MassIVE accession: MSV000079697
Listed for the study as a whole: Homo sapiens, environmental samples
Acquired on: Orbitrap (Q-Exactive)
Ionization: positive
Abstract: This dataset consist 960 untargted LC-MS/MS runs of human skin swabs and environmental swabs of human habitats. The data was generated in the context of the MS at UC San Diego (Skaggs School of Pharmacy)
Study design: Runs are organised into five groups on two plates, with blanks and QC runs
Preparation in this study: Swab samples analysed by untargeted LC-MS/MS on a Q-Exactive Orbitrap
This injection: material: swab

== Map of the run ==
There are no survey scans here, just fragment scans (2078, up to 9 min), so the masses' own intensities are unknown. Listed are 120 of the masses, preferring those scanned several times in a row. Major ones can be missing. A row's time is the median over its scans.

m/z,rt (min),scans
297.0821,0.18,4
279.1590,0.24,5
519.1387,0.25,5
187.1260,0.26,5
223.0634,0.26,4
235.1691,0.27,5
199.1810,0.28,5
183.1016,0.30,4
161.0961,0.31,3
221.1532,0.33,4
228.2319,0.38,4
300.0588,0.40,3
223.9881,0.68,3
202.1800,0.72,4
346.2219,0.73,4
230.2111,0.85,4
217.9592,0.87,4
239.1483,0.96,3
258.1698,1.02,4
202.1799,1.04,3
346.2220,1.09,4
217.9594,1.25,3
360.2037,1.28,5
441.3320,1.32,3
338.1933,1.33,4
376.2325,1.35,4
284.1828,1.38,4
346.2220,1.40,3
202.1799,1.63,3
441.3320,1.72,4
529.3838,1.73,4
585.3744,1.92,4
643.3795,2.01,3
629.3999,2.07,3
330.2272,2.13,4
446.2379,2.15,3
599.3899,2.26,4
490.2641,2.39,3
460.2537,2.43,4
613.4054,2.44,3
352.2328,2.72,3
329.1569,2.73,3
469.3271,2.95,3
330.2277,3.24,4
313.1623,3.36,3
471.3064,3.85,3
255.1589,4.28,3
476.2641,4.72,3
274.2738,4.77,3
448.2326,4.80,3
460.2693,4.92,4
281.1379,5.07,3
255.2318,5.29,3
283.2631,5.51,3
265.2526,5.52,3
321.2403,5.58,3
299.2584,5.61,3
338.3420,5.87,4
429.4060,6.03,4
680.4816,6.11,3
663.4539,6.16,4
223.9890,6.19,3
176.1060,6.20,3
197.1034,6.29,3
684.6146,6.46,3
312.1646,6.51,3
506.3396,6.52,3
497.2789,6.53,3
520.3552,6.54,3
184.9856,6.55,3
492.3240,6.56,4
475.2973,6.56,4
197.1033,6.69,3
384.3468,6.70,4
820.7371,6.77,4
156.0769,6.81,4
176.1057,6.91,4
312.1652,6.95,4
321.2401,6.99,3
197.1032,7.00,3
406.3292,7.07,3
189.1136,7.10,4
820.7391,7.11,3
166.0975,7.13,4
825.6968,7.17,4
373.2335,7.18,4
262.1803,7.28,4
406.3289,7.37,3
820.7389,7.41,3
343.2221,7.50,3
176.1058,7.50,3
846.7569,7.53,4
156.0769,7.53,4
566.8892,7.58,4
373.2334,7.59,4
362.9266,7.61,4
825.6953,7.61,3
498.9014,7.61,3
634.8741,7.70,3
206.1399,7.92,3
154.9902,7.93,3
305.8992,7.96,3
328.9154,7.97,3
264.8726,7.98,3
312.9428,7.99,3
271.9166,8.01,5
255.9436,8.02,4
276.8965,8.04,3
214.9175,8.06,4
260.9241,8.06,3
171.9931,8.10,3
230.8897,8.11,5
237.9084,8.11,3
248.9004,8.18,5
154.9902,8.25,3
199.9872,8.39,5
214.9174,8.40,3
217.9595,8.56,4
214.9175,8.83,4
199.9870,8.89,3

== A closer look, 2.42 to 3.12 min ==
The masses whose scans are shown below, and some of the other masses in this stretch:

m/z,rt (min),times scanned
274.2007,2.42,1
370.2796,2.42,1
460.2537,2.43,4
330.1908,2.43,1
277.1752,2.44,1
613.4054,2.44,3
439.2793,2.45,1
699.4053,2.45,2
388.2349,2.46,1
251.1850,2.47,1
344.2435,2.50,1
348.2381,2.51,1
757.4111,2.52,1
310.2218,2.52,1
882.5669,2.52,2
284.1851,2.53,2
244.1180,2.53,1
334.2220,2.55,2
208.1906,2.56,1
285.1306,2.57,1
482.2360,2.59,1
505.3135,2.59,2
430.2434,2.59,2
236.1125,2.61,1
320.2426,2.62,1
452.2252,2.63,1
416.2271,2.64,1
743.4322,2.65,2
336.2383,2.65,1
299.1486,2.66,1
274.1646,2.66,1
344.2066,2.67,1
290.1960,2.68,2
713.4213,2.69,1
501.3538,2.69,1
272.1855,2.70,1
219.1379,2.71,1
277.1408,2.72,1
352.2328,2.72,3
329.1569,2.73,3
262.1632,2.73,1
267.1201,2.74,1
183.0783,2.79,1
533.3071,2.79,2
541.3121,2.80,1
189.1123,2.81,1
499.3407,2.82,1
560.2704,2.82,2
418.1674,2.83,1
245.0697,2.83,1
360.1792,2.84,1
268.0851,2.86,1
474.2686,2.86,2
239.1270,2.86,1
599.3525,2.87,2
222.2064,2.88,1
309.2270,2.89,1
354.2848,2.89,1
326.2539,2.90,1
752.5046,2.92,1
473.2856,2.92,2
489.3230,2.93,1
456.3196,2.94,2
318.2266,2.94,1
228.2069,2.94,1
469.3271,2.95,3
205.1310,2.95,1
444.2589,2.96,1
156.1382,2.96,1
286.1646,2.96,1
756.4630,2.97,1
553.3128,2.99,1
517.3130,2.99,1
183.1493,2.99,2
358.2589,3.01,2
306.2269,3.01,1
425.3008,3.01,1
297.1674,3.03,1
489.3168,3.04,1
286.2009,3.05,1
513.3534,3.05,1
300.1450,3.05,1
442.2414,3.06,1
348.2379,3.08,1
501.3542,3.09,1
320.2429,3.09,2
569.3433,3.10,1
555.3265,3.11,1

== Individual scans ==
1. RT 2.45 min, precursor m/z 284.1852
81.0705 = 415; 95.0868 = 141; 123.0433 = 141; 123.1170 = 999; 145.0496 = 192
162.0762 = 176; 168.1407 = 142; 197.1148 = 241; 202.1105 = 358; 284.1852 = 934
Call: Ion formula probably C15H26NO4+. Another ion of the same compound would help confirm this. Estimated probability 0.65.
Peaks: 284.1852 = C15H26NO4+ precursor | 162.0762 = C6H12NO4+ | 145.0496 = C6H9O4+ | 81.0705 = C6H9+

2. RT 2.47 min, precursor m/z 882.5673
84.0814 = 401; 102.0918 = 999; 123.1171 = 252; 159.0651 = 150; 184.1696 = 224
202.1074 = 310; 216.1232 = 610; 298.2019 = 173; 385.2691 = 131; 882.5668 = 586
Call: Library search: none. No formula scored well. Fragments with one fitting formula: 102.0918 C5H12NO+, 84.0814 C5H10N+. Possible markers: 84.0814 (lysine or pipecolate immonium).

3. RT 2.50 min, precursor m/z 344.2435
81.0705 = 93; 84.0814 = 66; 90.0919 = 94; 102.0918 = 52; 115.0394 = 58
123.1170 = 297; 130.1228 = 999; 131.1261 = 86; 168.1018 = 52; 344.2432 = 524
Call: Likely formula C18H33NO5 ([M+H]+, ion C18H34NO5+). Estimated probability 0.93.
Peaks: 344.2432 = C18H34NO5+ precursor | 168.1018 = C9H14NO2+ | 130.1228 = C7H16NO+ | 115.0394 = C5H7O3+ | 102.0918 = C5H12NO+ | 90.0919 = C4H12NO+ | 84.0814 = C5H10N+ | 81.0705 = C6H9+

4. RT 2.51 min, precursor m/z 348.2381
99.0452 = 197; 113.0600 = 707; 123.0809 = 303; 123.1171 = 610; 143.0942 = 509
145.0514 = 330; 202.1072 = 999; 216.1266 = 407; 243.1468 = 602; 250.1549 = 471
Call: Likely formula C17H33NO6 ([M+H]+, ion C17H34NO6+). This scan alone may not settle the call. Estimated probability 0.90.
Peaks: 202.1072 = C9H16NO4+ | 123.0809 = C8H11O+ | 113.0600 = C6H9O2+ | 99.0452 = C5H7O2+

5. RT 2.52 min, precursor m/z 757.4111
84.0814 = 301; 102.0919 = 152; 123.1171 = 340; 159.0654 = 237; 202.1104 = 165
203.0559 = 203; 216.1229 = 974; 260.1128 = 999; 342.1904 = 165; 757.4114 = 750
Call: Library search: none. No formula scored well. Fragments with one fitting formula: 102.0919 C5H12NO+, 84.0814 C5H10N+. Possible markers: 84.0814 (lysine or pipecolate immonium).

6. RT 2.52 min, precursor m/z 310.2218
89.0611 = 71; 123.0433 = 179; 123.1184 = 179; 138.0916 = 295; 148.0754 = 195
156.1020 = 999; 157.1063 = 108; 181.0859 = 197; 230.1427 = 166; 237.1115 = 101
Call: Ion formula C14H32NO6+; adduct and structure open. This scan alone may not settle the call. Estimated probability 0.92.
Peaks: 156.1020 = C8H14NO2+

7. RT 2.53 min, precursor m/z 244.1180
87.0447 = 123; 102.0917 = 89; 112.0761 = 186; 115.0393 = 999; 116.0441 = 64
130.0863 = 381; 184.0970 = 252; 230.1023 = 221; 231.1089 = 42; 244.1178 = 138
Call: Ion formula probably C11H18NO5+. Estimated probability 0.82.
Peaks: 244.1178 = C11H18NO5+ precursor | 230.1023 = C10H16NO5+ (CH2 lost) | 184.0970 = C9H14NO3+ (C2H4O2 lost) | 130.0863 = C6H12NO2+ | 115.0393 = C5H7O3+ | 112.0761 = C6H10NO+ | 102.0917 = C5H12NO+ | 87.0447 = C4H7O2+
Candidates for C11H17NO5 [M+H]+, with the chance of each: COC(=O)CCC(=O)N1C(=O)OCC1C(C)C (0.16) | something else (0.84)

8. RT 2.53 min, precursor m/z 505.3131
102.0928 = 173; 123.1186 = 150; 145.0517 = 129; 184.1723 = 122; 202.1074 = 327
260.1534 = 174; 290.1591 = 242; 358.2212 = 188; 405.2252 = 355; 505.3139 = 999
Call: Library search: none. No formula scored well. Fragments with one fitting formula: 145.0517 C7H5N4+.

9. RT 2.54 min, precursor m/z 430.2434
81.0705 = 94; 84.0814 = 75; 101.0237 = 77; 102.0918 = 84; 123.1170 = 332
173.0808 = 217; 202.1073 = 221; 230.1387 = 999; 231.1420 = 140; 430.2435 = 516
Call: Likely formula C21H35NO8 ([M+H]+, ion C21H36NO8+). Estimated probability 0.93.
Peaks: 430.2435 = C21H36NO8+ precursor | 230.1387 = C11H20NO4+ | 202.1073 = C9H16NO4+ | 173.0808 = C8H13O4+ | 102.0918 = C5H12NO+ | 101.0237 = C4H5O3+ | 84.0814 = C5H10N+ | 81.0705 = C6H9+
Candidates for C21H35NO8 [M+H]+, with the chance of each: CCOC(=O)CCC(=O)OCCN1C(C)(C)CC(OC(=O)CCC(=O)O)CC1(C)C (in silico) (0.20) | something else (0.80)

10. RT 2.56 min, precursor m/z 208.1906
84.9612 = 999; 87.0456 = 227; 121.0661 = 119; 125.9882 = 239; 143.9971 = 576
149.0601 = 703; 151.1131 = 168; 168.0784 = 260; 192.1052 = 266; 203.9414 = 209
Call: Ion formula probably C10H26NO3+. The call may need more than this one scan. Some main peaks are unassigned, so the spectrum may be mixed.

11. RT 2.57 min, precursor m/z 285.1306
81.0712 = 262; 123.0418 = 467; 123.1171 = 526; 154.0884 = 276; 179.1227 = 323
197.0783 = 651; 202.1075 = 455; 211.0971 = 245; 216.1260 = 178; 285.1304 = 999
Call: Ion formula probably C12H22NaO6+. This scan alone may not settle the call. Estimated probability 0.79.
Peaks: 285.1304 = C12H22NaO6+ precursor | 211.0971 = C11H15O4+ | 197.0783 = C8H14NaO4+ (C4H8O2 lost) | 123.0418 = C5H8NaO2+

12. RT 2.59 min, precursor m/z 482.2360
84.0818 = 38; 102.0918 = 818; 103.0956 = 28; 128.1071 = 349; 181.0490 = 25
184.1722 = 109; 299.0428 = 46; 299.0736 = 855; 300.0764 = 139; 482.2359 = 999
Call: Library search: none. Candidate ion formulas, none certain: C22H37NNaO9+, score 0.28; C28H36NO4S+, score 0.19. Fragments with one fitting formula: 128.1071 C7H14NO+, 102.0918 C5H12NO+.

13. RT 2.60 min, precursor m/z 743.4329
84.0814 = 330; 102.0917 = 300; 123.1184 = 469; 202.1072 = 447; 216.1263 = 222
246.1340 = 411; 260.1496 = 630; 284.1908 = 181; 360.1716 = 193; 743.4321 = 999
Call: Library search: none. No formula scored well. Fragments with one fitting formula: 102.0917 C5H12NO+, 84.0814 C5H10N+. Possible markers: 84.0814 (lysine or pipecolate immonium).

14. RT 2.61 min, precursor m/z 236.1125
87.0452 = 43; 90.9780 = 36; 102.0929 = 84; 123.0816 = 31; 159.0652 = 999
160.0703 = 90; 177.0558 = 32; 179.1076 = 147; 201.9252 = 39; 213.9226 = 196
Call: [M+NH4]+ of C9H14O6, probably triacetin, CC(=O)OCC(COC(C)=O)OC(C)=O. Estimated probability 0.72.
Peaks: 159.0652 = C7H11O4+ (C2H7NO2 lost) | 87.0452 = C4H7O2+
Candidates for C9H14O6 [M+NH4]+, with the chance of each: triacetin, CC(=O)OCC(COC(C)=O)OC(C)=O (0.72) | 1,1-diacetyloxypropan-2-yl acetate, CC(=O)OC(C)C(OC(C)=O)OC(C)=O (0.10) | something else (0.18)

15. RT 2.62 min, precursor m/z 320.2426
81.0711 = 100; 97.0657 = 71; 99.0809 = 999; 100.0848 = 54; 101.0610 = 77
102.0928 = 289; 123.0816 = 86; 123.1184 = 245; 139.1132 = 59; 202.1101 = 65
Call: Ion formula probably C16H34NO5+. This scan alone may not settle the call. Estimated probability 0.83.
Peaks: 139.1132 = C9H15O+ | 123.0816 = C8H11O+ | 99.0809 = C6H11O+ | 97.0657 = C6H9O+ | 81.0711 = C6H9+

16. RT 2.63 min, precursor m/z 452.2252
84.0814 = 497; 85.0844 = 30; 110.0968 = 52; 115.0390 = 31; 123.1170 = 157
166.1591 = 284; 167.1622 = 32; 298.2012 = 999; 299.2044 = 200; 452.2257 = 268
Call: Comes out with scan 9, and together they fit one molecule, C21H35NO8, as [M+H]+ there and [M+Na]+ here. [M+Na]+ of C21H35NO8; best candidate, uncertain: COC(=O)CCC(=O)OCCN1C(C)(C)CC(OC(=O)CCC(=O)OC)CC1(C)C. Estimated probability 0.52.
Peaks: 452.2257 = C21H35NNaO8+ precursor | 298.2012 = C16H28NO4+ | 166.1591 = C11H20N+ | 110.0968 = C7H12N+ | 84.0814 = C5H10N+
Candidates for C21H35NO8 [M+Na]+, with the chance of each: COC(=O)CCC(=O)OCCN1C(C)(C)CC(OC(=O)CCC(=O)OC)CC1(C)C (0.52) | something else (0.48)

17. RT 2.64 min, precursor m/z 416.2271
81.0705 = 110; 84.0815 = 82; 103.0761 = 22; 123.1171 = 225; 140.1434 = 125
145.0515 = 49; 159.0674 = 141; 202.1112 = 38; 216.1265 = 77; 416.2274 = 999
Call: Likely formula C20H33NO8 ([M+H]+, ion C20H34NO8+). Estimated probability 0.96.
Peaks: 416.2274 = C20H34NO8+ precursor | 159.0674 = C10H9NO+• | 140.1434 = C9H18N+ | 103.0761 = C5H11O2+ | 84.0815 = C5H10N+ | 81.0705 = C6H9+
Candidates for C20H33NO8 [M+H]+, with the chance of each: COC(=O)CCC(=O)OCCN1C(C)(C)CC(OC(=O)CCC(=O)O)CC1(C)C (in silico) (0.18) | something else (0.82)

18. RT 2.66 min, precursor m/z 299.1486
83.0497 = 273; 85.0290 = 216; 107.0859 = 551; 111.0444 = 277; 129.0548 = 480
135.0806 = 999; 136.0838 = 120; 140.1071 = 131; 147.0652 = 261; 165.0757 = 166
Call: Likely formula C15H22O6 ([M+H]+, ion C15H23O6+). Estimated probability 0.95.
Peaks: 165.0757 = C6H13O5+ | 147.0652 = C6H11O4+ | 135.0806 = C9H11O+ | 129.0548 = C6H9O3+ | 111.0444 = C6H7O2+ | 107.0859 = C8H11+ | 85.0290 = C4H5O2+ | 83.0497 = C5H7O+
Candidates for C15H22O6 [M+H]+, with the chance of each: Cc1ccc(C2OCC(O)C(C(O)C(O)CO)O2)cc1C (0.14) | Cc1ccc(C2OC(CO)C(O)C(C(O)CO)O2)cc1C (0.08) | Cc1ccc(C2OCC(O)C(C(O)C(O)CO)O2)c(C)c1 (0.06) | something else (0.72)

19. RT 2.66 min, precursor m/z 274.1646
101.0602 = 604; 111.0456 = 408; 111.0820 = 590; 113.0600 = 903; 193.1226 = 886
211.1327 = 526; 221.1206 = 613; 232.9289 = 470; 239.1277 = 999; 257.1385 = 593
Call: Ion formula probably C13H24NO5+. The call may need more than this one scan. Estimated probability 0.54.
Peaks: 257.1385 = C13H21O5+ (NH3 lost) | 239.1277 = C13H19O4+ (H2O + NH3 lost) | 211.1327 = C12H19O3+ (CH5NO2 lost) | 193.1226 = C12H17O2+ | 113.0600 = C6H9O2+ | 101.0602 = C5H9O2+

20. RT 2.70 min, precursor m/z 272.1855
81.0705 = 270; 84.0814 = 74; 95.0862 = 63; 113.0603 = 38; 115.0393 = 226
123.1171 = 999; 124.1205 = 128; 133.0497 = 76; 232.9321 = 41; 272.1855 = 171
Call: Ion formula C14H26NO4+; adduct and structure open. Estimated probability 1.00.
Peaks: 272.1855 = C14H26NO4+ precursor | 133.0497 = C5H9O4+ | 115.0393 = C5H7O3+ | 95.0862 = C7H11+ | 84.0814 = C5H10N+ | 81.0705 = C6H9+

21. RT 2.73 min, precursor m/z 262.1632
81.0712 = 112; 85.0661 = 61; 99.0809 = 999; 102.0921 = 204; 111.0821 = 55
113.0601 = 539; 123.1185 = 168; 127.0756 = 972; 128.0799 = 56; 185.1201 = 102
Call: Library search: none. No formula scored well. Fragments with one fitting formula: 127.0756 C7H11O2+.

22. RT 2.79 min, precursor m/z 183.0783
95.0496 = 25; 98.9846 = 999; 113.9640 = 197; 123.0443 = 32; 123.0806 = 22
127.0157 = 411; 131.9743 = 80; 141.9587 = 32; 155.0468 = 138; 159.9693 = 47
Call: Best structure, with high confidence: Triethyl phosphate, CCOP(=O)(OCC)OCC (C6H15O4P, [M+H]+). Estimated probability 0.97. Class: Organic phosphoric acids and derivatives.
Peaks: 155.0468 = C4H12O4P+ (C2H4 lost) | 127.0157 = C2H8O4P+ (C4H8 lost) | 98.9846 = H4O4P+ (C6H12 lost)
Candidates for C6H15O4P [M+H]+, with the chance of each: Triethyl phosphate, CCOP(=O)(OCC)OCC (0.97) | something else (0.03)

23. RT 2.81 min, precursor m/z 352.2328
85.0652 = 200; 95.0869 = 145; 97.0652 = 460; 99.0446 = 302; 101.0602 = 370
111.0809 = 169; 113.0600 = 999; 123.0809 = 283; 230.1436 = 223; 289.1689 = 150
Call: Likely formula C16H30O7 ([M+NH4]+, ion C16H34NO7+). Estimated probability 0.92.
Peaks: 123.0809 = C8H11O+ | 113.0600 = C6H9O2+ | 111.0809 = C7H11O+ | 101.0602 = C5H9O2+ | 99.0446 = C5H7O2+ | 97.0652 = C6H9O+ | 85.0652 = C5H9O+

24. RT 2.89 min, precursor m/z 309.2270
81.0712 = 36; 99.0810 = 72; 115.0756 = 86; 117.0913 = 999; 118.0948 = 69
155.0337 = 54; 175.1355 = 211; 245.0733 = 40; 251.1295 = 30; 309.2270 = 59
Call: Likely formula C15H32O6 ([M+H]+, ion C15H33O6+). Estimated probability 0.97. Class: Organooxygen compounds.
Peaks: 309.2270 = C15H33O6+ precursor | 117.0913 = C6H13O2+ | 115.0756 = C6H11O2+ | 99.0810 = C6H11O+
Candidates for C15H32O6 [M+H]+, with the chance of each: PPG (5), CC(O)COC(C)COC(C)COC(C)COC(C)CO (0.29) | OCCCOCCCOCCCOCCCOCCCO (0.06) | CC(O)COCC(C)OC(C)COCC(C)OC(C)CO (0.04) | something else (0.61)

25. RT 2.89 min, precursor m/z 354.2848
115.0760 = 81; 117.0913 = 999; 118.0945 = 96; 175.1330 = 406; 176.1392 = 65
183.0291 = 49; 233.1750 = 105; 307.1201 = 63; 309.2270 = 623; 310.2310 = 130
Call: Likely formula C17H36O6 ([M+NH4]+, ion C17H40NO6+). Estimated probability 0.96. Class: Organooxygen compounds.
Peaks: 309.2270 = C15H33O6+ (C2H7N lost) | 175.1330 = C9H19O3+ | 117.0913 = C6H13O2+ | 115.0760 = C6H11O2+
Candidates for C17H36O6 [M+NH4]+, with the chance of each: CCOCC(C)OCC(C)OCC(C)OCC(C)OCC(C)O (0.43) | CCOC(C)COC(C)COC(C)COC(C)COC(C)CO (0.11) | CCOCCCOCCCOCCCOCCCOCCCO (in silico) (0.03) | something else (0.43)

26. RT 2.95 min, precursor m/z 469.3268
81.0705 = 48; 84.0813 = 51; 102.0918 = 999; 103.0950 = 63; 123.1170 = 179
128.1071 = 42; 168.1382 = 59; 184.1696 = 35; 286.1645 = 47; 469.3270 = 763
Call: Ion formula probably C25H45N2O6+. Estimated probability 0.52.
Peaks: 469.3270 = C25H45N2O6+ precursor | 168.1382 = C10H18NO+ | 128.1071 = C7H14NO+ | 102.0918 = C5H12NO+ | 84.0813 = C5H10N+ | 81.0705 = C6H9+

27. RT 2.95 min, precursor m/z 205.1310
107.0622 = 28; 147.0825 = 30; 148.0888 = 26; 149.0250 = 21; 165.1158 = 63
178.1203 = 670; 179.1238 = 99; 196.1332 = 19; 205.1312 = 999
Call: Ion formula C10H18N2NaO+; adduct and structure open. This scan alone may not settle the call. Estimated probability 0.93.
Peaks: 205.1312 = C10H18N2NaO+ precursor | 178.1203 = C9H17NNaO+ (HCN lost)

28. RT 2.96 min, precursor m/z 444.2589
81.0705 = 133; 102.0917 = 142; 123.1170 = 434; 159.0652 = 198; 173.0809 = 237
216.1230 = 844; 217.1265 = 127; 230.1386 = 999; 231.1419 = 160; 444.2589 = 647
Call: Ion formula probably C22H38NO8+. Estimated probability 0.69.
Peaks: 444.2589 = C22H38NO8+ precursor | 230.1386 = C11H20NO4+ | 216.1230 = C10H18NO4+ | 173.0809 = C8H13O4+ | 159.0652 = C7H11O4+ | 102.0917 = C5H12NO+ | 81.0705 = C6H9+
Candidates for C22H37NO8 [M+H]+, with the chance of each: CCOC(=O)CCC(=O)OCCN1C(C)(C)CC(OC(=O)CCC(=O)OC)CC1(C)C (in silico) (0.12) | something else (0.88)

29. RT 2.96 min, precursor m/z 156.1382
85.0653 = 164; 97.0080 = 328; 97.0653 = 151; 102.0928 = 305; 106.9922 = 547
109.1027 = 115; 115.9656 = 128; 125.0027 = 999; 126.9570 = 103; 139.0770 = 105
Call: Ion formula probably C9H18NO+. Possibly formed in the source. Some main peaks are unassigned, so the spectrum may be mixed.

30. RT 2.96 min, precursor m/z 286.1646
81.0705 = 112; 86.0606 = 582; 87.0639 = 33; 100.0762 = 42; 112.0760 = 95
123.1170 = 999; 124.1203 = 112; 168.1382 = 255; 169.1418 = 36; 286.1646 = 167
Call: Likely formula C14H23NO5 ([M+H]+, ion C14H24NO5+). Estimated probability 0.98.
Peaks: 286.1646 = C14H24NO5+ precursor | 168.1382 = C10H18NO+ | 112.0760 = C6H10NO+ | 100.0762 = C5H10NO+ | 86.0606 = C4H8NO+ | 81.0705 = C6H9+
Candidates for C14H23NO5 [M+H]+, with the chance of each: CC1(C)CC(OC(=O)CCC(=O)O)CC(C)(C)N1C=O (in silico) (0.21) | something else (0.79)

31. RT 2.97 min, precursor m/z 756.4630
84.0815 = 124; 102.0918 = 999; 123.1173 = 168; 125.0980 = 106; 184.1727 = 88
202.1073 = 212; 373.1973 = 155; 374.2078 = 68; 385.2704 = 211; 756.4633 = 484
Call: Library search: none. No formula scored well. Fragments with one fitting formula: 102.0918 C5H12NO+, 84.0815 C5H10N+.

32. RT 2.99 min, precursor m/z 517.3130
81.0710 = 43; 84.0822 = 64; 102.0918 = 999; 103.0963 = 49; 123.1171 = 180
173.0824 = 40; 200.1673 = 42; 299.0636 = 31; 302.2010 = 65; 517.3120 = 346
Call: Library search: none. No formula scored well. Fragments with one fitting formula: 102.0918 C5H12NO+.

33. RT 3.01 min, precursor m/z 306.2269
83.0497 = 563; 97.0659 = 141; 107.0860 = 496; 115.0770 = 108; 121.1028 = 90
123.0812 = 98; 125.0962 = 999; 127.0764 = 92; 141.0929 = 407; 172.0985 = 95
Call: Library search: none. Candidate ion formulas, none certain: C15H32NO5+, score 0.47. Fragments with one fitting formula: 107.0860 C8H11+, 83.0497 C5H7O+.

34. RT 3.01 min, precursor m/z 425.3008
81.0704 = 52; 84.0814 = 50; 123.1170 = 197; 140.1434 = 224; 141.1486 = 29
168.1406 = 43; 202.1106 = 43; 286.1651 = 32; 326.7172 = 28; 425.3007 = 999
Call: Ion formula probably C23H41N2O5+. Estimated probability 0.58.
Peaks: 425.3007 = C23H41N2O5+ precursor | 286.1651 = C14H24NO5+ | 202.1106 = C12H14N2O+• | 140.1434 = C9H18N+ | 84.0814 = C5H10N+ | 81.0704 = C6H9+
Candidates for C23H40N2O5 [M+H]+, with the chance of each: CC1(C)CC(OC(=O)C(CC=O)C(=O)OC2CC(C)(C)NC(C)(C)C2)CC(C)(C)N1 (0.14) | CC(=O)C(C(=O)OC1CC(C)(C)NC(C)(C)C1)C(=O)OC1CC(C)(C)NC(C)(C)C1 (0.14) | something else (0.72)

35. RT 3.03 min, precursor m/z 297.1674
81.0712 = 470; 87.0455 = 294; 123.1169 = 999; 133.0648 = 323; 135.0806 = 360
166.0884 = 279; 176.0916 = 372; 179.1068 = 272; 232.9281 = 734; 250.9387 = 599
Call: Ion formula probably C14H26NaO5+. The call may need more than this one scan.

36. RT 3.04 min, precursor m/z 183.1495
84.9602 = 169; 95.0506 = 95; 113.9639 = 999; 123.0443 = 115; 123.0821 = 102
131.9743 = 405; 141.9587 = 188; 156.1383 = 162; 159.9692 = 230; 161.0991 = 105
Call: Ion formula probably C10H19N2O+. This scan alone may not settle the call. Some main peaks are unassigned, so the spectrum may be mixed.

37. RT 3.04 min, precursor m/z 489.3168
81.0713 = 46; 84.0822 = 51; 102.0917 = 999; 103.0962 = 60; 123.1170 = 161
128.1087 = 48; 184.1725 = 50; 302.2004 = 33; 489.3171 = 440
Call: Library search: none. Candidate ion formulas, none certain: C24H45N2O8+, score 0.20. Fragments with one fitting formula: 102.0917 C5H12NO+.

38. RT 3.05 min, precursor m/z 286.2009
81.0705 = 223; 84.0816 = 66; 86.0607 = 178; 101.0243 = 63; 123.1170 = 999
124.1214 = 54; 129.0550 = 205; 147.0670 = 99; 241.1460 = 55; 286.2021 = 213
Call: Ion formula C15H28NO4+; adduct and structure open. Estimated probability 0.96.
Peaks: 286.2021 = C15H28NO4+ precursor | 129.0550 = C6H9O3+ | 101.0243 = C4H5O3+ | 86.0607 = C4H8NO+ | 84.0816 = C5H10N+ | 81.0705 = C6H9+

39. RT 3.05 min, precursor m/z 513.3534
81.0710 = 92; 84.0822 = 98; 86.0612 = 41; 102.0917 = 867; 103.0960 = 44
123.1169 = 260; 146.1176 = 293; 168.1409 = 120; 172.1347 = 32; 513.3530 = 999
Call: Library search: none. Candidate ion formulas, none certain: C27H49N2O7+, score 0.26. Fragments with one fitting formula: 102.0917 C5H12NO+.

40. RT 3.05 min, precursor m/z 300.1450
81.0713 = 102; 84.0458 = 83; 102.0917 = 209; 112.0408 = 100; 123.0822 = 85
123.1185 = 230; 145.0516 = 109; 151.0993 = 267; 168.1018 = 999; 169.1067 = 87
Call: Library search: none. Candidate ion formulas, none certain: C14H22NO6+, score 0.13. Fragments with one fitting formula: 145.0516 C7H5N4+, 102.0917 C5H12NO+.

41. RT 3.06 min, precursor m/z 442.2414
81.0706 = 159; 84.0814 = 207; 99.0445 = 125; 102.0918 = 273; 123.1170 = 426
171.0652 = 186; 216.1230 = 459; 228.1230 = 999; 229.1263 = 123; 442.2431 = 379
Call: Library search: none. No formula scored well. Fragments with one fitting formula: 102.0918 C5H12NO+, 99.0445 C5H7O2+, 84.0814 C5H10N+, 81.0706 C6H9+. Possible markers: 84.0814 (lysine or pipecolate immonium).

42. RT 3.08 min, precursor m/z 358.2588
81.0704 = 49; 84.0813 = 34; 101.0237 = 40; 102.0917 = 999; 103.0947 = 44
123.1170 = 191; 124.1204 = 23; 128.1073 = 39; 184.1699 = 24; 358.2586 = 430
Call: Ion formula probably C19H36NO5+. Estimated probability 0.61.
Peaks: 358.2586 = C19H36NO5+ precursor | 102.0917 = C5H12NO+ | 101.0237 = C4H5O3+ | 81.0704 = C6H9+
Candidates for C19H35NO5 [M+H]+, with the chance of each: CCCCOC(=O)CCC(=O)OC1CC(C)(C)N(CCO)C(C)(C)C1 (in silico) (0.12) | something else (0.88)

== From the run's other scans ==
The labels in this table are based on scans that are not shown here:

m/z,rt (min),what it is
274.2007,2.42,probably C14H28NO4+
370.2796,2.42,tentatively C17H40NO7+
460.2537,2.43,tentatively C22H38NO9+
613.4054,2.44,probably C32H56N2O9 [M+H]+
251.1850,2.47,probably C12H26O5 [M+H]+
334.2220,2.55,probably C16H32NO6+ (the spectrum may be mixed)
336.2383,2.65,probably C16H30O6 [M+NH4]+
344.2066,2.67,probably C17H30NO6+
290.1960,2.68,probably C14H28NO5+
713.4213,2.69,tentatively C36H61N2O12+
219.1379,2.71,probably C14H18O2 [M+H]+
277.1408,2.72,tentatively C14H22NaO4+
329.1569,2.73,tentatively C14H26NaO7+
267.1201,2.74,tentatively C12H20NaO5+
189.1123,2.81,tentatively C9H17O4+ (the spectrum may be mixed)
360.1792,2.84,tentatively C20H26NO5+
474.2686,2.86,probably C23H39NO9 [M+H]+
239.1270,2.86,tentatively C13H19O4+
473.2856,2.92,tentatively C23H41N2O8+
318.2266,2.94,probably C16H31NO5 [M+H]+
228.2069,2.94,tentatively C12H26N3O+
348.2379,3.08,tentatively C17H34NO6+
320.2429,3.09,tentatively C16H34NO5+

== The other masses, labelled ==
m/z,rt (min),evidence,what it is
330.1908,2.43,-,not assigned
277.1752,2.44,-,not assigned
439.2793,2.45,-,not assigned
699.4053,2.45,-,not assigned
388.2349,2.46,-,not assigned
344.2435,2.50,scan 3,probably C18H33NO5 [M+H]+
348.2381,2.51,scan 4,probably C17H33NO6 [M+H]+
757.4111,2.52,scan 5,not assigned
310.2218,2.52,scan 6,probably C14H32NO6+
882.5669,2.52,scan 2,not assigned
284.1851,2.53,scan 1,tentatively C15H26NO4+
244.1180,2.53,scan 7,tentatively C11H18NO5+
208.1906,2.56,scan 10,tentatively C10H26NO3+ (the spectrum may be mixed)
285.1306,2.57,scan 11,tentatively C12H22NaO6+
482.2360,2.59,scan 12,not assigned
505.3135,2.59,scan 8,not assigned
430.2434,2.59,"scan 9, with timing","probably [M+H]+ of the molecule that gives 452.2252 (C21H35NO8), usually a lab contaminant"
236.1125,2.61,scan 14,"likely triacetin, C9H14O6 [M+NH4]+"
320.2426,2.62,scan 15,tentatively C16H34NO5+
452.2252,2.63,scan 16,"tentatively COC(=O)CCC(=O)OCCN1C(C)(C)CC(OC(=O)CCC(=O)OC)CC1(C)C, C21H35NO8 [M+Na]+, usually a lab contaminant"
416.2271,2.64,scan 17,probably C20H33NO8 [M+H]+
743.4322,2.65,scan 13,not assigned
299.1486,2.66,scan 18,probably C15H22O6 [M+H]+
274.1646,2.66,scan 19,tentatively C13H24NO5+
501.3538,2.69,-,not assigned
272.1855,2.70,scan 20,C14H26NO4+
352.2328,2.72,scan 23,probably C16H30O7 [M+NH4]+
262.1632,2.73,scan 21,not assigned
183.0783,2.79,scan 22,"Triethyl phosphate, C6H15O4P [M+H]+, usually a lab contaminant"
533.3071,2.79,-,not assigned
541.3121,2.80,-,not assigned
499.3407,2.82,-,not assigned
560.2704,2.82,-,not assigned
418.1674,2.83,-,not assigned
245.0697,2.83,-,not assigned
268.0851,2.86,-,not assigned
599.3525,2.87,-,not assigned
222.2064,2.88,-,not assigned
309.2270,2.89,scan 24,probably C15H32O6 [M+H]+
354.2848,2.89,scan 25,probably C17H36O6 [M+NH4]+
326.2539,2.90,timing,probably [M+NH4]+ of the molecule that gives 309.2270 (C15H32O6)
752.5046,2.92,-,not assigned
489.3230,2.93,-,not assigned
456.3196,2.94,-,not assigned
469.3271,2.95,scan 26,tentatively C25H45N2O6+
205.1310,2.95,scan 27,probably C10H18N2NaO+
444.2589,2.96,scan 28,tentatively C22H38NO8+
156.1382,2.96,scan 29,tentatively C9H18NO+ (the spectrum may be mixed)
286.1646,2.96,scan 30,probably C14H23NO5 [M+H]+
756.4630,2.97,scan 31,not assigned
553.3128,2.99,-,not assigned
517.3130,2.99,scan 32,not assigned
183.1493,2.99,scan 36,tentatively C10H19N2O+ (the spectrum may be mixed)
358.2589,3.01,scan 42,tentatively C19H36NO5+
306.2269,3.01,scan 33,not assigned
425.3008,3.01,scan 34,tentatively C23H41N2O5+
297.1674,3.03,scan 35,tentatively C14H26NaO5+
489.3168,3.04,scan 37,not assigned
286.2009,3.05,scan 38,C15H28NO4+
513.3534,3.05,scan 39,not assigned
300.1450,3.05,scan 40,not assigned
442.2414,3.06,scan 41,not assigned
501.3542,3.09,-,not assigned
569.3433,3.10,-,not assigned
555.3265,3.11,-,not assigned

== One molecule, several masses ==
- At 2.63 min, 2 masses probably come from one molecule, tentatively COC(=O)CCC(=O)OCCN1C(C)(C)CC(OC(=O)CCC(=O)OC)CC1(C)C (C21H35NO8), usually a lab contaminant: 452.2252 [M+Na]+ and 430.2434 [M+H]+.
- At 2.89 min, 2 masses probably come from one molecule, C15H32O6: 309.2270 [M+H]+ and 326.2539 [M+NH4]+.